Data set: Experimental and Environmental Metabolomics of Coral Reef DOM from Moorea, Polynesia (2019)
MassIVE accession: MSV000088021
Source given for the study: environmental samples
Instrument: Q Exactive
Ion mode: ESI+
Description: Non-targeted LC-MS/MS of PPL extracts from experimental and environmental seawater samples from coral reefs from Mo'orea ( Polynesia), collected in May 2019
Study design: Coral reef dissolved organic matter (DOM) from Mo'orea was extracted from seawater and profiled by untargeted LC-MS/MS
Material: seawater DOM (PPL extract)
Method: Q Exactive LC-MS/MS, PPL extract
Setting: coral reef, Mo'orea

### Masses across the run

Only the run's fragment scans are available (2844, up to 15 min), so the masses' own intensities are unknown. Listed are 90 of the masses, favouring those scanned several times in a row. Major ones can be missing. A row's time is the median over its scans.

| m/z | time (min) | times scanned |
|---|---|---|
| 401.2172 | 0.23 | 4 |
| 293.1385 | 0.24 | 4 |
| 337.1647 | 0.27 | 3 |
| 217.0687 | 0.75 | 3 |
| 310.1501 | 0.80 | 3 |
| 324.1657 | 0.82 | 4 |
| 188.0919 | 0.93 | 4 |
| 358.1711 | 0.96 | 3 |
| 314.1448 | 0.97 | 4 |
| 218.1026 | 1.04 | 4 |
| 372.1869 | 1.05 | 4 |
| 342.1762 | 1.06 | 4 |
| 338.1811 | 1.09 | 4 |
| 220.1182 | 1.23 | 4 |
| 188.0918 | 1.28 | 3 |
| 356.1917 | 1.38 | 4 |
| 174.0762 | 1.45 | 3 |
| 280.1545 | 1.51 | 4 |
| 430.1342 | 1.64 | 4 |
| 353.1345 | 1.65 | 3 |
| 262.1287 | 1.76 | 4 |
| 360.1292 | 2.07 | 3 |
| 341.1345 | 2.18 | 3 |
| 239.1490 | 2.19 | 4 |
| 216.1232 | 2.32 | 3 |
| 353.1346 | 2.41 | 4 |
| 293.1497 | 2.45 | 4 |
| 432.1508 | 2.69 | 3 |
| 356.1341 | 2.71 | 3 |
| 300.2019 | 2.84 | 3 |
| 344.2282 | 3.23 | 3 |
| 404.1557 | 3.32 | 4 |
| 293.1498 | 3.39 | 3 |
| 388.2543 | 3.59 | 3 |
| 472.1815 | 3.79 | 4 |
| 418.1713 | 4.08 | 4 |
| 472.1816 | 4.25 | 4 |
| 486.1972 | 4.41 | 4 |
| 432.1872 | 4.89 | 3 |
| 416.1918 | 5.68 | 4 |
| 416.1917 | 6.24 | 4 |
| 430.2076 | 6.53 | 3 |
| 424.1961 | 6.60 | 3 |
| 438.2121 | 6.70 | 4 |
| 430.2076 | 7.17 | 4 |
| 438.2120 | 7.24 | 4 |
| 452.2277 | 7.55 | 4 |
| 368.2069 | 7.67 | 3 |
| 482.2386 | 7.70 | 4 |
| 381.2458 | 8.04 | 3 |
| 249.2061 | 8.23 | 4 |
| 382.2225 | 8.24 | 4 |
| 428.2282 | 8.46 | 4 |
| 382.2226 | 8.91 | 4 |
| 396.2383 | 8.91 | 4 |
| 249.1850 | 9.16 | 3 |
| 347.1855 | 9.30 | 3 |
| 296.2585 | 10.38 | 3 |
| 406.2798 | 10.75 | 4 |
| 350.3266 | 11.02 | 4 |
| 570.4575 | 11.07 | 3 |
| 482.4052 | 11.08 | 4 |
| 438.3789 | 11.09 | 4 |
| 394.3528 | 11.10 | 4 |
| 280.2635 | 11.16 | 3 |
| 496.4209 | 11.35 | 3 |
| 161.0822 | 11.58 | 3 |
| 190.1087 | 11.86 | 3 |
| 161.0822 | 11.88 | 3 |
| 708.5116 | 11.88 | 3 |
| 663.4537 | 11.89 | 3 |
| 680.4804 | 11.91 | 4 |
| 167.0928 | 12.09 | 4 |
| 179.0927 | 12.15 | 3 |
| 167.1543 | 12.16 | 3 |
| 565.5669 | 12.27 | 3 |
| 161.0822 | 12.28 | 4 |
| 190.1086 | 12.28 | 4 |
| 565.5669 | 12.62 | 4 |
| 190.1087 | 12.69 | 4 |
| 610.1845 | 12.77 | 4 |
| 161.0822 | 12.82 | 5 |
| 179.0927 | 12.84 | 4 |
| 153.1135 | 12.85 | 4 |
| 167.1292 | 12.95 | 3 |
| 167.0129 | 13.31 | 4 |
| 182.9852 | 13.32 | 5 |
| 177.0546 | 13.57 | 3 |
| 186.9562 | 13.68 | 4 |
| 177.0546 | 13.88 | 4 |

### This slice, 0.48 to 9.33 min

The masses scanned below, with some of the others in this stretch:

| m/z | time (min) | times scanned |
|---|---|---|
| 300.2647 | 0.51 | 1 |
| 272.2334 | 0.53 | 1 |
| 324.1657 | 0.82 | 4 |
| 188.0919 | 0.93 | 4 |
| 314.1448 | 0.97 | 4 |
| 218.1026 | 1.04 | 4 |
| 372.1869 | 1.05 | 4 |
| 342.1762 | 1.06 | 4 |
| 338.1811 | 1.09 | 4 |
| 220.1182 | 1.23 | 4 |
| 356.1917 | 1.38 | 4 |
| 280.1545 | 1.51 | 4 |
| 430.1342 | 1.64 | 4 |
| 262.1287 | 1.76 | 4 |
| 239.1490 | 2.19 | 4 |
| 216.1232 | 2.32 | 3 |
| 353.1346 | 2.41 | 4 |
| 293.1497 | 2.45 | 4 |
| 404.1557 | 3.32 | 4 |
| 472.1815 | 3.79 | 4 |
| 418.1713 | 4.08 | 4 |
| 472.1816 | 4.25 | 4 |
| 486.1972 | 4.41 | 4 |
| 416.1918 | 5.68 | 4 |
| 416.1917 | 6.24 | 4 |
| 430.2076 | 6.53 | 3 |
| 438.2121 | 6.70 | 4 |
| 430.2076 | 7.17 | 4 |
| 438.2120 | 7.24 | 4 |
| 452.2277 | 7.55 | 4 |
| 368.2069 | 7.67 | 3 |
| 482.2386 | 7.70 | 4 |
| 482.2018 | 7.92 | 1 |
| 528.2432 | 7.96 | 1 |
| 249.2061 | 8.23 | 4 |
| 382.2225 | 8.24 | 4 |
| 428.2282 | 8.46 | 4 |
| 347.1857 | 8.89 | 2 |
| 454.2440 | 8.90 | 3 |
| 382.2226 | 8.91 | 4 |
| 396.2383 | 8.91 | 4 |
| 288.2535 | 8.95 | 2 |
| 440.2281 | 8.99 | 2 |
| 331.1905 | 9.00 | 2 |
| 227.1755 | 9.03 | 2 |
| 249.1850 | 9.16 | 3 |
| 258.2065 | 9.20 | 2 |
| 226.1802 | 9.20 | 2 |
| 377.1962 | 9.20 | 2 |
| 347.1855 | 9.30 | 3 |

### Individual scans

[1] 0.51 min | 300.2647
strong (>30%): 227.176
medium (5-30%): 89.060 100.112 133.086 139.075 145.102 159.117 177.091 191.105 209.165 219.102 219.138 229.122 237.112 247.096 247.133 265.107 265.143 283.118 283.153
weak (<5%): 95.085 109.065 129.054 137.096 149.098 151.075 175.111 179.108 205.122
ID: Low-mass fragments fit 100.112 C6H14N+, 89.060 C4H9O2+. Formula candidates: C16H34N3O2+ 0.09. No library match.

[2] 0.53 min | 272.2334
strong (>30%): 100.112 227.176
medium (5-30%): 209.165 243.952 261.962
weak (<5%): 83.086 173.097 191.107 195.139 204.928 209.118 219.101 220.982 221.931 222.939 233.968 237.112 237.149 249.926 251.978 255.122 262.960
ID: Mass differences fit C2H7N to 227.176. Low-mass fragments fit 100.112 C6H14N+. Formula candidates: C14H30N3O2+ 0.14. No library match.

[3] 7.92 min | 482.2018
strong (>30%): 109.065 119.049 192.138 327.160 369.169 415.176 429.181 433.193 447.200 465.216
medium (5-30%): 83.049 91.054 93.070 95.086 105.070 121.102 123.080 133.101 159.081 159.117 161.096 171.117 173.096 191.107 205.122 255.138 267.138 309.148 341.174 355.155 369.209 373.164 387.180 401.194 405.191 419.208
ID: Low-mass fragments fit 171.117 C13H15+, 159.117 C12H15+, 133.101 C10H13+, 123.080 C8H11O+, 121.102 C9H13+, 109.065 C7H9O+, 105.070 C8H9+, 95.086 C7H11+, 93.070 C7H9+, 91.054 C7H7+, 83.049 C5H7O+. Possible markers: 91.054 (benzyl or tropylium). Formula: undetermined. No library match.

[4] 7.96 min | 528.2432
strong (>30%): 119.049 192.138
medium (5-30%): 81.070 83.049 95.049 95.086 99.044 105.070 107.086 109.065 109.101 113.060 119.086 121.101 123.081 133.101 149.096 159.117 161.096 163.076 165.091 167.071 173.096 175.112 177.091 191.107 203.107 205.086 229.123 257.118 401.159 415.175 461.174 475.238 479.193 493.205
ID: Tentative composition C25H38NO11+. This scan alone may not settle the call.
Peak formulas, by exact mass:
- m/z 81.070 C6H9+
- m/z 83.049 C5H7O+
- m/z 95.049 C6H7O+
- m/z 95.086 C7H11+
- m/z 99.044 C5H7O2+
- m/z 105.070 C8H9+
- m/z 107.086 C8H11+
- m/z 109.065 C7H9O+
- m/z 109.101 C8H13+
- m/z 113.060 C6H9O2+
- m/z 119.049 C8H7O+
- m/z 119.086 C9H11+
- m/z 121.101 C9H13+
- m/z 123.081 C8H11O+
- m/z 133.101 C10H13+
- m/z 149.096 C10H13O+
- m/z 159.117 C12H15+
- m/z 161.096 C11H13O+
- m/z 163.076 C10H11O2+
- m/z 165.091 C10H13O2+
- m/z 167.071 C9H11O3+
- m/z 173.096 C12H13O+
- m/z 175.112 C12H15O+
- m/z 177.091 C11H13O2+
- m/z 191.107 C12H15O2+
- m/z 192.138 C12H18NO+
- m/z 203.107 C13H15O2+
- m/z 205.086 C12H13O3+
- m/z 229.123 C15H17O2+
- m/z 257.118 C16H17O3+
- m/z 401.159 C22H25O7+
- m/z 415.175 C23H27O7+
- m/z 479.193 C24H31O10+

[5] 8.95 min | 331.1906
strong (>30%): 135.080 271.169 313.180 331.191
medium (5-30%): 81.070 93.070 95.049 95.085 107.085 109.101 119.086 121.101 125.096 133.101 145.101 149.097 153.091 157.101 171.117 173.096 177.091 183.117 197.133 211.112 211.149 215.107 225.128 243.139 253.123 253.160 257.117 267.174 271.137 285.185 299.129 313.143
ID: Composition C20H27O4+; not identified further.
Peak formulas, by exact mass:
- m/z 81.070 C6H9+
- m/z 93.070 C7H9+
- m/z 95.049 C6H7O+
- m/z 95.085 C7H11+
- m/z 107.085 C8H11+
- m/z 109.101 C8H13+
- m/z 119.086 C9H11+
- m/z 121.101 C9H13+
- m/z 125.096 C8H13O+
- m/z 133.101 C10H13+
- m/z 135.080 C9H11O+
- m/z 145.101 C11H13+
- m/z 149.097 C10H13O+
- m/z 153.091 C9H13O2+
- m/z 157.101 C12H13+
- m/z 171.117 C13H15+
- m/z 173.096 C12H13O+
- m/z 177.091 C11H13O2+
- m/z 183.117 C14H15+
- m/z 197.133 C15H17+
- m/z 211.112 C15H15O+
- m/z 211.149 C16H19+
- m/z 215.107 C14H15O2+
- m/z 225.128 C16H17O+
- m/z 243.139 C16H19O2+ loss of C4H8O2
- m/z 253.123 C17H17O2+
- m/z 253.160 C18H21O+ loss of C2H6O3
- m/z 257.117 C16H17O3+ loss of C4H10O
- m/z 271.169 C18H23O2+ loss of C2H4O2
- m/z 285.185 C19H25O2+ loss of CH2O2
- m/z 313.180 C20H25O3+ loss of H2O
- m/z 331.191 C20H27O4+ precursor

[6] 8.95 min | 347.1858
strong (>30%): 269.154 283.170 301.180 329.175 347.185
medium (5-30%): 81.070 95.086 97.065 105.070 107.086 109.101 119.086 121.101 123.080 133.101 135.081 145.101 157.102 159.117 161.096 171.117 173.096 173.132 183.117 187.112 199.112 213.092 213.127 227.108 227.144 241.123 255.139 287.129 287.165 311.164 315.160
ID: Composition C20H27O5+; not identified further.
Peak formulas, by exact mass:
- m/z 81.070 C6H9+
- m/z 95.086 C7H11+
- m/z 97.065 C6H9O+
- m/z 105.070 C8H9+
- m/z 107.086 C8H11+
- m/z 109.101 C8H13+
- m/z 119.086 C9H11+
- m/z 121.101 C9H13+
- m/z 123.080 C8H11O+
- m/z 133.101 C10H13+
- m/z 135.081 C9H11O+
- m/z 145.101 C11H13+
- m/z 157.102 C12H13+
- m/z 159.117 C12H15+
- m/z 161.096 C11H13O+
- m/z 171.117 C13H15+
- m/z 173.096 C12H13O+
- m/z 173.132 C13H17+
- m/z 183.117 C14H15+
- m/z 187.112 C13H15O+
- m/z 199.112 C14H15O+
- m/z 213.092 C14H13O2+
- m/z 213.127 C15H17O+
- m/z 227.144 C16H19O+
- m/z 241.123 C16H17O2+
- m/z 255.139 C17H19O2+ loss of C3H8O3
- m/z 269.154 C18H21O2+ loss of C2H6O3
- m/z 283.170 C19H23O2+ loss of CH2O2 + H2O
- m/z 287.165 C18H23O3+ loss of C2H4O2
- m/z 301.180 C19H25O3+ loss of CH2O2
- m/z 311.164 C20H23O3+ loss of 2 H2O
- m/z 315.160 C19H23O4+ loss of CH4O
- m/z 329.175 C20H25O4+ loss of H2O
- m/z 347.185 C20H27O5+ precursor

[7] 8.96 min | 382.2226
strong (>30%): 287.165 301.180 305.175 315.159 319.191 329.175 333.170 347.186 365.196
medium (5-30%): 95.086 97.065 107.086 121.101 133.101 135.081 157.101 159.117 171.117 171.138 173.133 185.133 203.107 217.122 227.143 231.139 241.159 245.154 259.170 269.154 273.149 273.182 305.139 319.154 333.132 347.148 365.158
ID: C20H32NO6+; most likely C20H28O6 as [M+NH4]+. No structure assigned.
Peak formulas, by exact mass:
- m/z 95.086 C7H11+
- m/z 97.065 C6H9O+
- m/z 107.086 C8H11+
- m/z 121.101 C9H13+
- m/z 133.101 C10H13+
- m/z 135.081 C9H11O+
- m/z 157.101 C12H13+
- m/z 159.117 C12H15+
- m/z 171.117 C13H15+
- m/z 171.138 C10H19O2+
- m/z 173.133 C13H17+
- m/z 185.133 C14H17+
- m/z 203.107 C13H15O2+
- m/z 217.122 C14H17O2+
- m/z 231.139 C15H19O2+
- m/z 241.159 C17H21O+
- m/z 245.154 C16H21O2+
- m/z 259.170 C17H23O2+
- m/z 269.154 C18H21O2+
- m/z 273.149 C17H21O3+
- m/z 287.165 C18H23O3+
- m/z 301.180 C19H25O3+
- m/z 305.139 C17H21O5+
- m/z 305.175 C18H25O4+ loss of C2H7NO2
- m/z 315.159 C19H23O4+
- m/z 319.154 C18H23O5+
- m/z 319.191 C19H27O4+ loss of CH5NO2
- m/z 329.175 C20H25O4+ loss of 2 H2O + NH3
- m/z 333.170 C19H25O5+
- m/z 347.186 C20H27O5+ loss of H2O + NH3
- m/z 365.196 C20H29O6+ loss of NH3

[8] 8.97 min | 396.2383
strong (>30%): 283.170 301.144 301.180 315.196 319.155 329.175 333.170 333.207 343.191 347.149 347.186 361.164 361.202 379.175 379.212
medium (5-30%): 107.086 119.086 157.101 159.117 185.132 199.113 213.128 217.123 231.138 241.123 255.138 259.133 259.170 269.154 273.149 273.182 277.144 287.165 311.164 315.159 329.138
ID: C21H34NO6+; most likely C21H30O6 as [M+NH4]+. No structure assigned.
Peak formulas, by exact mass:
- m/z 107.086 C8H11+
- m/z 119.086 C9H11+
- m/z 157.101 C12H13+
- m/z 159.117 C12H15+
- m/z 185.132 C14H17+
- m/z 199.113 C14H15O+
- m/z 213.128 C15H17O+
- m/z 217.123 C14H17O2+
- m/z 231.138 C15H19O2+
- m/z 259.170 C17H23O2+
- m/z 269.154 C18H21O2+
- m/z 277.144 C16H21O4+
- m/z 283.170 C19H23O2+
- m/z 287.165 C18H23O3+
- m/z 301.144 C18H21O4+
- m/z 301.180 C19H25O3+
- m/z 311.164 C20H23O3+
- m/z 315.159 C19H23O4+
- m/z 315.196 C20H27O3+
- m/z 319.155 C18H23O5+
- m/z 329.175 C20H25O4+
- m/z 333.170 C19H25O5+
- m/z 333.207 C20H29O4+ loss of CH5NO2
- m/z 343.191 C21H27O4+ loss of 2 H2O + NH3
- m/z 347.186 C20H27O5+
- m/z 361.202 C21H29O5+ loss of H2O + NH3
- m/z 379.212 C21H31O6+ loss of NH3

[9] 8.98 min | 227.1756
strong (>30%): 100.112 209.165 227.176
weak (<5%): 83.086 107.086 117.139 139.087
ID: Composition C12H23N2O2+; not identified further.
Peak formulas, by exact mass:
- m/z 83.086 C6H11+
- m/z 100.112 C6H14N+
- m/z 209.165 C12H21N2O+ loss of H2O
- m/z 227.176 C12H23N2O2+ precursor

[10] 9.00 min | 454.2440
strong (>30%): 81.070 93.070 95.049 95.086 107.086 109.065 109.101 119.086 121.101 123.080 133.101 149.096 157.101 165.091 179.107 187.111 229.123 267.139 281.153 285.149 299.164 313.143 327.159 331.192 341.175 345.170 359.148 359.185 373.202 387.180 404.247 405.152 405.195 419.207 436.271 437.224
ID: C23H36NO8+; most likely C23H32O8 as [M+NH4]+. No structure assigned.
Peak formulas, by exact mass:
- m/z 81.070 C6H9+
- m/z 93.070 C7H9+
- m/z 95.049 C6H7O+
- m/z 95.086 C7H11+
- m/z 107.086 C8H11+
- m/z 109.065 C7H9O+
- m/z 109.101 C8H13+
- m/z 119.086 C9H11+
- m/z 121.101 C9H13+
- m/z 123.080 C8H11O+
- m/z 133.101 C10H13+
- m/z 149.096 C10H13O+
- m/z 157.101 C12H13+
- m/z 165.091 C10H13O2+
- m/z 179.107 C11H15O2+
- m/z 187.111 C13H15O+
- m/z 229.123 C15H17O2+
- m/z 327.159 C20H23O4+
- m/z 331.192 C20H27O4+
- m/z 341.175 C21H25O4+
- m/z 345.170 C20H25O5+
- m/z 359.148 C20H23O6+
- m/z 359.185 C21H27O5+
- m/z 373.202 C22H29O5+
- m/z 387.180 C22H27O6+
- m/z 419.207 C23H31O7+ loss of H2O + NH3

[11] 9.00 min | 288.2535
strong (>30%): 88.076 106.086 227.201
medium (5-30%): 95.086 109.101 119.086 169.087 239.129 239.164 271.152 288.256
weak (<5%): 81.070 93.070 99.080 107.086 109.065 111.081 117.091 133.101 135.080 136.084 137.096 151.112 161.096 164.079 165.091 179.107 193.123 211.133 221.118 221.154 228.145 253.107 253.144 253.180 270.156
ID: C16H34NO3+; most likely C16H33NO3 as [M+H]+. No structure assigned. Class: Fatty Acyls.
Peak formulas, by exact mass:
- m/z 88.076 C4H10NO+
- m/z 95.086 C7H11+
- m/z 99.080 C6H11O+
- m/z 106.086 C4H12NO2+
- m/z 107.086 C8H11+
- m/z 109.101 C8H13+
- m/z 111.081 C7H11O+
- m/z 119.086 C9H11+
- m/z 137.096 C9H13O+
- m/z 227.201 C14H27O2+ loss of C2H7NO
- m/z 288.256 C16H34NO3+ precursor

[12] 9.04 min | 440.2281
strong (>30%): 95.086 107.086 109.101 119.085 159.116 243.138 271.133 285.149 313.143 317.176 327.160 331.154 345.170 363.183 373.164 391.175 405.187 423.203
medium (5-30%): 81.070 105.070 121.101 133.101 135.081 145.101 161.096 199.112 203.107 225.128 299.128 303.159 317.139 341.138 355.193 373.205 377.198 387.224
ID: C22H34NO8+; most likely C22H30O8 as [M+NH4]+. No structure assigned.
Peak formulas, by exact mass:
- m/z 81.070 C6H9+
- m/z 95.086 C7H11+
- m/z 105.070 C8H9+
- m/z 107.086 C8H11+
- m/z 109.101 C8H13+
- m/z 119.085 C9H11+
- m/z 121.101 C9H13+
- m/z 133.101 C10H13+
- m/z 135.081 C9H11O+
- m/z 145.101 C11H13+
- m/z 159.116 C12H15+
- m/z 161.096 C11H13O+
- m/z 199.112 C14H15O+
- m/z 203.107 C13H15O2+
- m/z 225.128 C16H17O+
- m/z 243.138 C16H19O2+
- m/z 303.159 C18H23O4+
- m/z 313.143 C19H21O4+
- m/z 317.176 C19H25O4+
- m/z 327.160 C20H23O4+
- m/z 331.154 C19H23O5+
- m/z 341.138 C20H21O5+
- m/z 345.170 C20H25O5+
- m/z 391.175 C21H27O7+
- m/z 423.203 C22H31O8+ loss of NH3

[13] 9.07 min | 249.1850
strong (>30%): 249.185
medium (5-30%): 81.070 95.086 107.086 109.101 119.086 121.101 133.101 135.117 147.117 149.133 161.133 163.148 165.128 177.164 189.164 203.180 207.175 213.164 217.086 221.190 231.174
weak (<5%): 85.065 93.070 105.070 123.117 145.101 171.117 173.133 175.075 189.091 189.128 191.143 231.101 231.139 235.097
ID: Composition C16H25O2+; not identified further.
Peak formulas, by exact mass:
- m/z 81.070 C6H9+
- m/z 85.065 C5H9O+
- m/z 93.070 C7H9+
- m/z 95.086 C7H11+
- m/z 105.070 C8H9+
- m/z 107.086 C8H11+
- m/z 109.101 C8H13+
- m/z 119.086 C9H11+
- m/z 121.101 C9H13+
- m/z 123.117 C9H15+
- m/z 133.101 C10H13+
- m/z 135.117 C10H15+
- m/z 145.101 C11H13+
- m/z 147.117 C11H15+
- m/z 149.133 C11H17+
- m/z 161.133 C12H17+ loss of C4H8O2
- m/z 163.148 C12H19+ loss of C4H6O2
- m/z 165.128 C11H17O+ loss of C5H8O
- m/z 171.117 C13H15+
- m/z 173.133 C13H17+ loss of C3H8O2
- m/z 177.164 C13H21+ loss of C3H4O2
- m/z 189.128 C13H17O+ loss of C3H8O
- m/z 189.164 C14H21+ loss of C2H4O2
- m/z 191.143 C13H19O+ loss of C3H6O
- m/z 203.180 C15H23+ loss of CH2O2
- m/z 207.175 C14H23O+ loss of C2H2O
- m/z 213.164 C16H21+ loss of 2 H2O
- m/z 221.190 C15H25O+ loss of CO
- m/z 231.174 C16H23O+ loss of H2O
- m/z 249.185 C16H25O2+ precursor

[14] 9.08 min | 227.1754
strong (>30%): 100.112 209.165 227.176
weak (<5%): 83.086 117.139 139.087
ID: Composition C12H23N2O2+; not identified further.
Peak formulas, by exact mass:
- m/z 100.112 C6H14N+
- m/z 209.165 C12H21N2O+ loss of H2O
- m/z 227.176 C12H23N2O2+ precursor

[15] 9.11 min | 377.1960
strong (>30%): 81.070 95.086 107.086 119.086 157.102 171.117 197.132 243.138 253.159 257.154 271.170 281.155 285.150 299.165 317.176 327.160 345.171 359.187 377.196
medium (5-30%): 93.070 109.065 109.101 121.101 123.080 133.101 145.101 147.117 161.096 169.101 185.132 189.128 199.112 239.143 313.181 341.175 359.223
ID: C21H29O6+; most likely C21H28O6 as [M+H]+. No structure assigned. This scan alone may not settle the call.
Peak formulas, by exact mass:
- m/z 81.070 C6H9+
- m/z 93.070 C7H9+
- m/z 95.086 C7H11+
- m/z 107.086 C8H11+
- m/z 109.065 C7H9O+
- m/z 109.101 C8H13+
- m/z 119.086 C9H11+
- m/z 121.101 C9H13+
- m/z 123.080 C8H11O+
- m/z 133.101 C10H13+
- m/z 145.101 C11H13+
- m/z 147.117 C11H15+
- m/z 157.102 C12H13+
- m/z 161.096 C11H13O+
- m/z 169.101 C13H13+
- m/z 171.117 C13H15+
- m/z 185.132 C14H17+
- m/z 189.128 C13H17O+
- m/z 197.132 C15H17+
- m/z 199.112 C14H15O+
- m/z 239.143 C17H19O+
- m/z 243.138 C16H19O2+
- m/z 253.159 C18H21O+
- m/z 257.154 C17H21O2+
- m/z 271.170 C18H23O2+
- m/z 281.155 C19H21O2+
- m/z 299.165 C19H23O3+ loss of C2H6O3
- m/z 313.181 C20H25O3+ loss of CH2O2 + H2O
- m/z 327.160 C20H23O4+
- m/z 341.175 C21H25O4+ loss of 2 H2O
- m/z 345.171 C20H25O5+ loss of CH4O
- m/z 359.187 C21H27O5+ loss of H2O
- m/z 377.196 C21H29O6+ precursor

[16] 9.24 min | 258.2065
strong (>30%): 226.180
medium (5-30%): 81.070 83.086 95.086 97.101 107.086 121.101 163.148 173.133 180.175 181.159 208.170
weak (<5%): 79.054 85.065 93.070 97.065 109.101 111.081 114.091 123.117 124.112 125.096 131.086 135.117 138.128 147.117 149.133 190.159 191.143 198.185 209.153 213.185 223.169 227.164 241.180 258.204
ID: Composition C14H28NO3+; not identified further.
Peak formulas, by exact mass:
- m/z 81.070 C6H9+
- m/z 83.086 C6H11+
- m/z 95.086 C7H11+
- m/z 97.101 C7H13+
- m/z 107.086 C8H11+
- m/z 121.101 C9H13+
- m/z 163.148 C12H19+
- m/z 173.133 C13H17+
- m/z 180.175 C12H22N+ loss of C2H6O3
- m/z 181.159 C12H21O+ loss of C2H7NO2
- m/z 198.185 C12H24NO+ loss of C2H4O2
- m/z 208.170 C13H22NO+
- m/z 226.180 C13H24NO2+ loss of CH4O
- m/z 258.204 C14H28NO3+ precursor

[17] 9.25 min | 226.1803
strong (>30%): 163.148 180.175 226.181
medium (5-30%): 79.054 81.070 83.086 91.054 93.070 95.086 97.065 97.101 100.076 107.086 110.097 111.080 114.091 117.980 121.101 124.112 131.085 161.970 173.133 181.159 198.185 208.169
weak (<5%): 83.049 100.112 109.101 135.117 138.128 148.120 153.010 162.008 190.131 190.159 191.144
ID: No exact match. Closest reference: Brassylic acid, O=C(O)CCCCCCCCCCCC(=O)O ([M+H-H2O]+ 227.1642), shifted by -0.9840 (+HN -O). That gives C13H24NO2+. Treat the relationship as a lead only.
Peak formulas, by exact mass:
- m/z 79.054 C6H7+
- m/z 81.070 C6H9+
- m/z 83.049 C5H7O+
- m/z 83.086 C6H11+
- m/z 91.054 C7H7+
- m/z 93.070 C7H9+
- m/z 95.086 C7H11+
- m/z 97.065 C6H9O+
- m/z 97.101 C7H13+
- m/z 100.076 C5H10NO+
- m/z 107.086 C8H11+
- m/z 109.101 C8H13+
- m/z 110.097 C7H12N+
- m/z 111.080 C7H11O+
- m/z 114.091 C6H12NO+
- m/z 121.101 C9H13+
- m/z 124.112 C8H14N+
- m/z 131.085 C10H11+
- m/z 135.117 C10H15+ loss of C3H9NO2
- m/z 138.128 C9H16N+ loss of C4H8O2
- m/z 163.148 C12H19+ loss of CH5NO2
- m/z 173.133 C13H17+ loss of 2 H2O + NH3
- m/z 180.175 C12H22N+ loss of CH2O2
- m/z 181.159 C12H21O+ loss of CH3NO
- m/z 190.159 C13H20N+ loss of 2 H2O
- m/z 191.144 C13H19O+ loss of H2O + NH3
- m/z 208.169 C13H22NO+ loss of H2O
- m/z 226.181 C13H24NO2+ precursor

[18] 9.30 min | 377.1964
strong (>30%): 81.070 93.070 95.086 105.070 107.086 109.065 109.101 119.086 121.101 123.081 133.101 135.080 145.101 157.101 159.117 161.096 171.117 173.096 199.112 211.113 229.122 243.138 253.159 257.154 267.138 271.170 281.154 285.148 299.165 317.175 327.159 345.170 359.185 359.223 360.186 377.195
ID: Composition C21H29O6+; not identified further.
Peak formulas, by exact mass:
- m/z 81.070 C6H9+
- m/z 93.070 C7H9+
- m/z 95.086 C7H11+
- m/z 105.070 C8H9+
- m/z 107.086 C8H11+
- m/z 109.065 C7H9O+
- m/z 109.101 C8H13+
- m/z 119.086 C9H11+
- m/z 121.101 C9H13+
- m/z 123.081 C8H11O+
- m/z 133.101 C10H13+
- m/z 135.080 C9H11O+
- m/z 145.101 C11H13+
- m/z 157.101 C12H13+
- m/z 159.117 C12H15+
- m/z 161.096 C11H13O+
- m/z 171.117 C13H15+
- m/z 173.096 C12H13O+
- m/z 199.112 C14H15O+
- m/z 211.113 C15H15O+
- m/z 229.122 C15H17O2+
- m/z 243.138 C16H19O2+
- m/z 253.159 C18H21O+
- m/z 257.154 C17H21O2+
- m/z 267.138 C18H19O2+
- m/z 271.170 C18H23O2+
- m/z 281.154 C19H21O2+
- m/z 285.148 C18H21O3+ loss of C3H8O3
- m/z 299.165 C19H23O3+ loss of C2H6O3
- m/z 317.175 C19H25O4+ loss of C2H4O2
- m/z 327.159 C20H23O4+
- m/z 345.170 C20H25O5+ loss of CH4O
- m/z 359.185 C21H27O5+ loss of H2O
- m/z 377.195 C21H29O6+ precursor

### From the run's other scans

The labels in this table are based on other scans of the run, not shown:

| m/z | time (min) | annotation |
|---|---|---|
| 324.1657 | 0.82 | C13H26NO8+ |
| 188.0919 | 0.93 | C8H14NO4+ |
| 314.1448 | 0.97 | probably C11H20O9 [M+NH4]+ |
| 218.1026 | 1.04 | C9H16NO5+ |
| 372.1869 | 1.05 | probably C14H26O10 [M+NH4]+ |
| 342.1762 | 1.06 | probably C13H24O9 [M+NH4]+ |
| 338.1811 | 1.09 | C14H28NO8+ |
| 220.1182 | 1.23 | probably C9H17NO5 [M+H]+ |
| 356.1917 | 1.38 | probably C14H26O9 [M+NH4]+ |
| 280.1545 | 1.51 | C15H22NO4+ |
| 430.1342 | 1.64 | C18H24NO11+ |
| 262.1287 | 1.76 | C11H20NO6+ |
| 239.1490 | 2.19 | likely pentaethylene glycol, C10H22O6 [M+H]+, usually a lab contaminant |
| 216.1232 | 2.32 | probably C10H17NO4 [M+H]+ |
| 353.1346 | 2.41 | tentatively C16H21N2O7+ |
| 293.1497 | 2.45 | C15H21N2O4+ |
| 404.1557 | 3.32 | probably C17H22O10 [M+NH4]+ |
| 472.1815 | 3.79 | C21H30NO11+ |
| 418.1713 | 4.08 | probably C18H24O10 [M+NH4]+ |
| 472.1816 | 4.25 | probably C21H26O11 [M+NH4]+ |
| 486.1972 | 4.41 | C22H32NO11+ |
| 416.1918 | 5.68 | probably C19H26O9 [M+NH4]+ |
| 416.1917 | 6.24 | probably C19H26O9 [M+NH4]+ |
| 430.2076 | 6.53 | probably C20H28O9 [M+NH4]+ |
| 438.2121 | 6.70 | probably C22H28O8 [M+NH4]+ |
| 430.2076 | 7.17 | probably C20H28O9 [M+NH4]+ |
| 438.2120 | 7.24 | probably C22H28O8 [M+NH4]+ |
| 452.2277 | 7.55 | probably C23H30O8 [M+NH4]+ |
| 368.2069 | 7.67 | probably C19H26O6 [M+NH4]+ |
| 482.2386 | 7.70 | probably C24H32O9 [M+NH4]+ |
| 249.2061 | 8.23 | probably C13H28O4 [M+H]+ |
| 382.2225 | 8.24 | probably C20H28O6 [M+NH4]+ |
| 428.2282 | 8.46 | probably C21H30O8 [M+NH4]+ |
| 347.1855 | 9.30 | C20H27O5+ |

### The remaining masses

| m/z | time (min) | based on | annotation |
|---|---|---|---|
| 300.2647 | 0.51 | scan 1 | unknown |
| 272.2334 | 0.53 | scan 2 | unknown |
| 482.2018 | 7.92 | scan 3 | unknown |
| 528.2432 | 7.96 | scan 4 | tentatively C25H38NO11+ |
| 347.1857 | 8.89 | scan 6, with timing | probably [M+H-H2O]+ of the molecule that gives 382.2226 (C20H28O6) |
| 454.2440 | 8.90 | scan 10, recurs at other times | probably C23H32O8 [M+NH4]+ (perhaps background, or a peak's tail) |
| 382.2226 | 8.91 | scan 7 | probably C20H28O6 [M+NH4]+ |
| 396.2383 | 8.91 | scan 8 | probably C21H30O6 [M+NH4]+ |
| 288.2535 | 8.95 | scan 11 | probably C16H33NO3 [M+H]+ |
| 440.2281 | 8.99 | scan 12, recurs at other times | probably C22H30O8 [M+NH4]+ (perhaps background, or a peak's tail) |
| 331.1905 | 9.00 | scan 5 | C20H27O4+ |
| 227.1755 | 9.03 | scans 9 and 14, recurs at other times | C12H23N2O2+ (perhaps background, or a peak's tail) |
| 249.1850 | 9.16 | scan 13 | C16H25O2+ |
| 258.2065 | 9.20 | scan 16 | C14H28NO3+ |
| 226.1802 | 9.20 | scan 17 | C13H24NO2+ |
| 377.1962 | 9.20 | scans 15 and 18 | probably C21H28O6 [M+H]+ |

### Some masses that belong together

- At 8.91 min, 2 masses probably come from one molecule, C20H28O6: 382.2226 [M+NH4]+ and 347.1857 [M+H-H2O]+.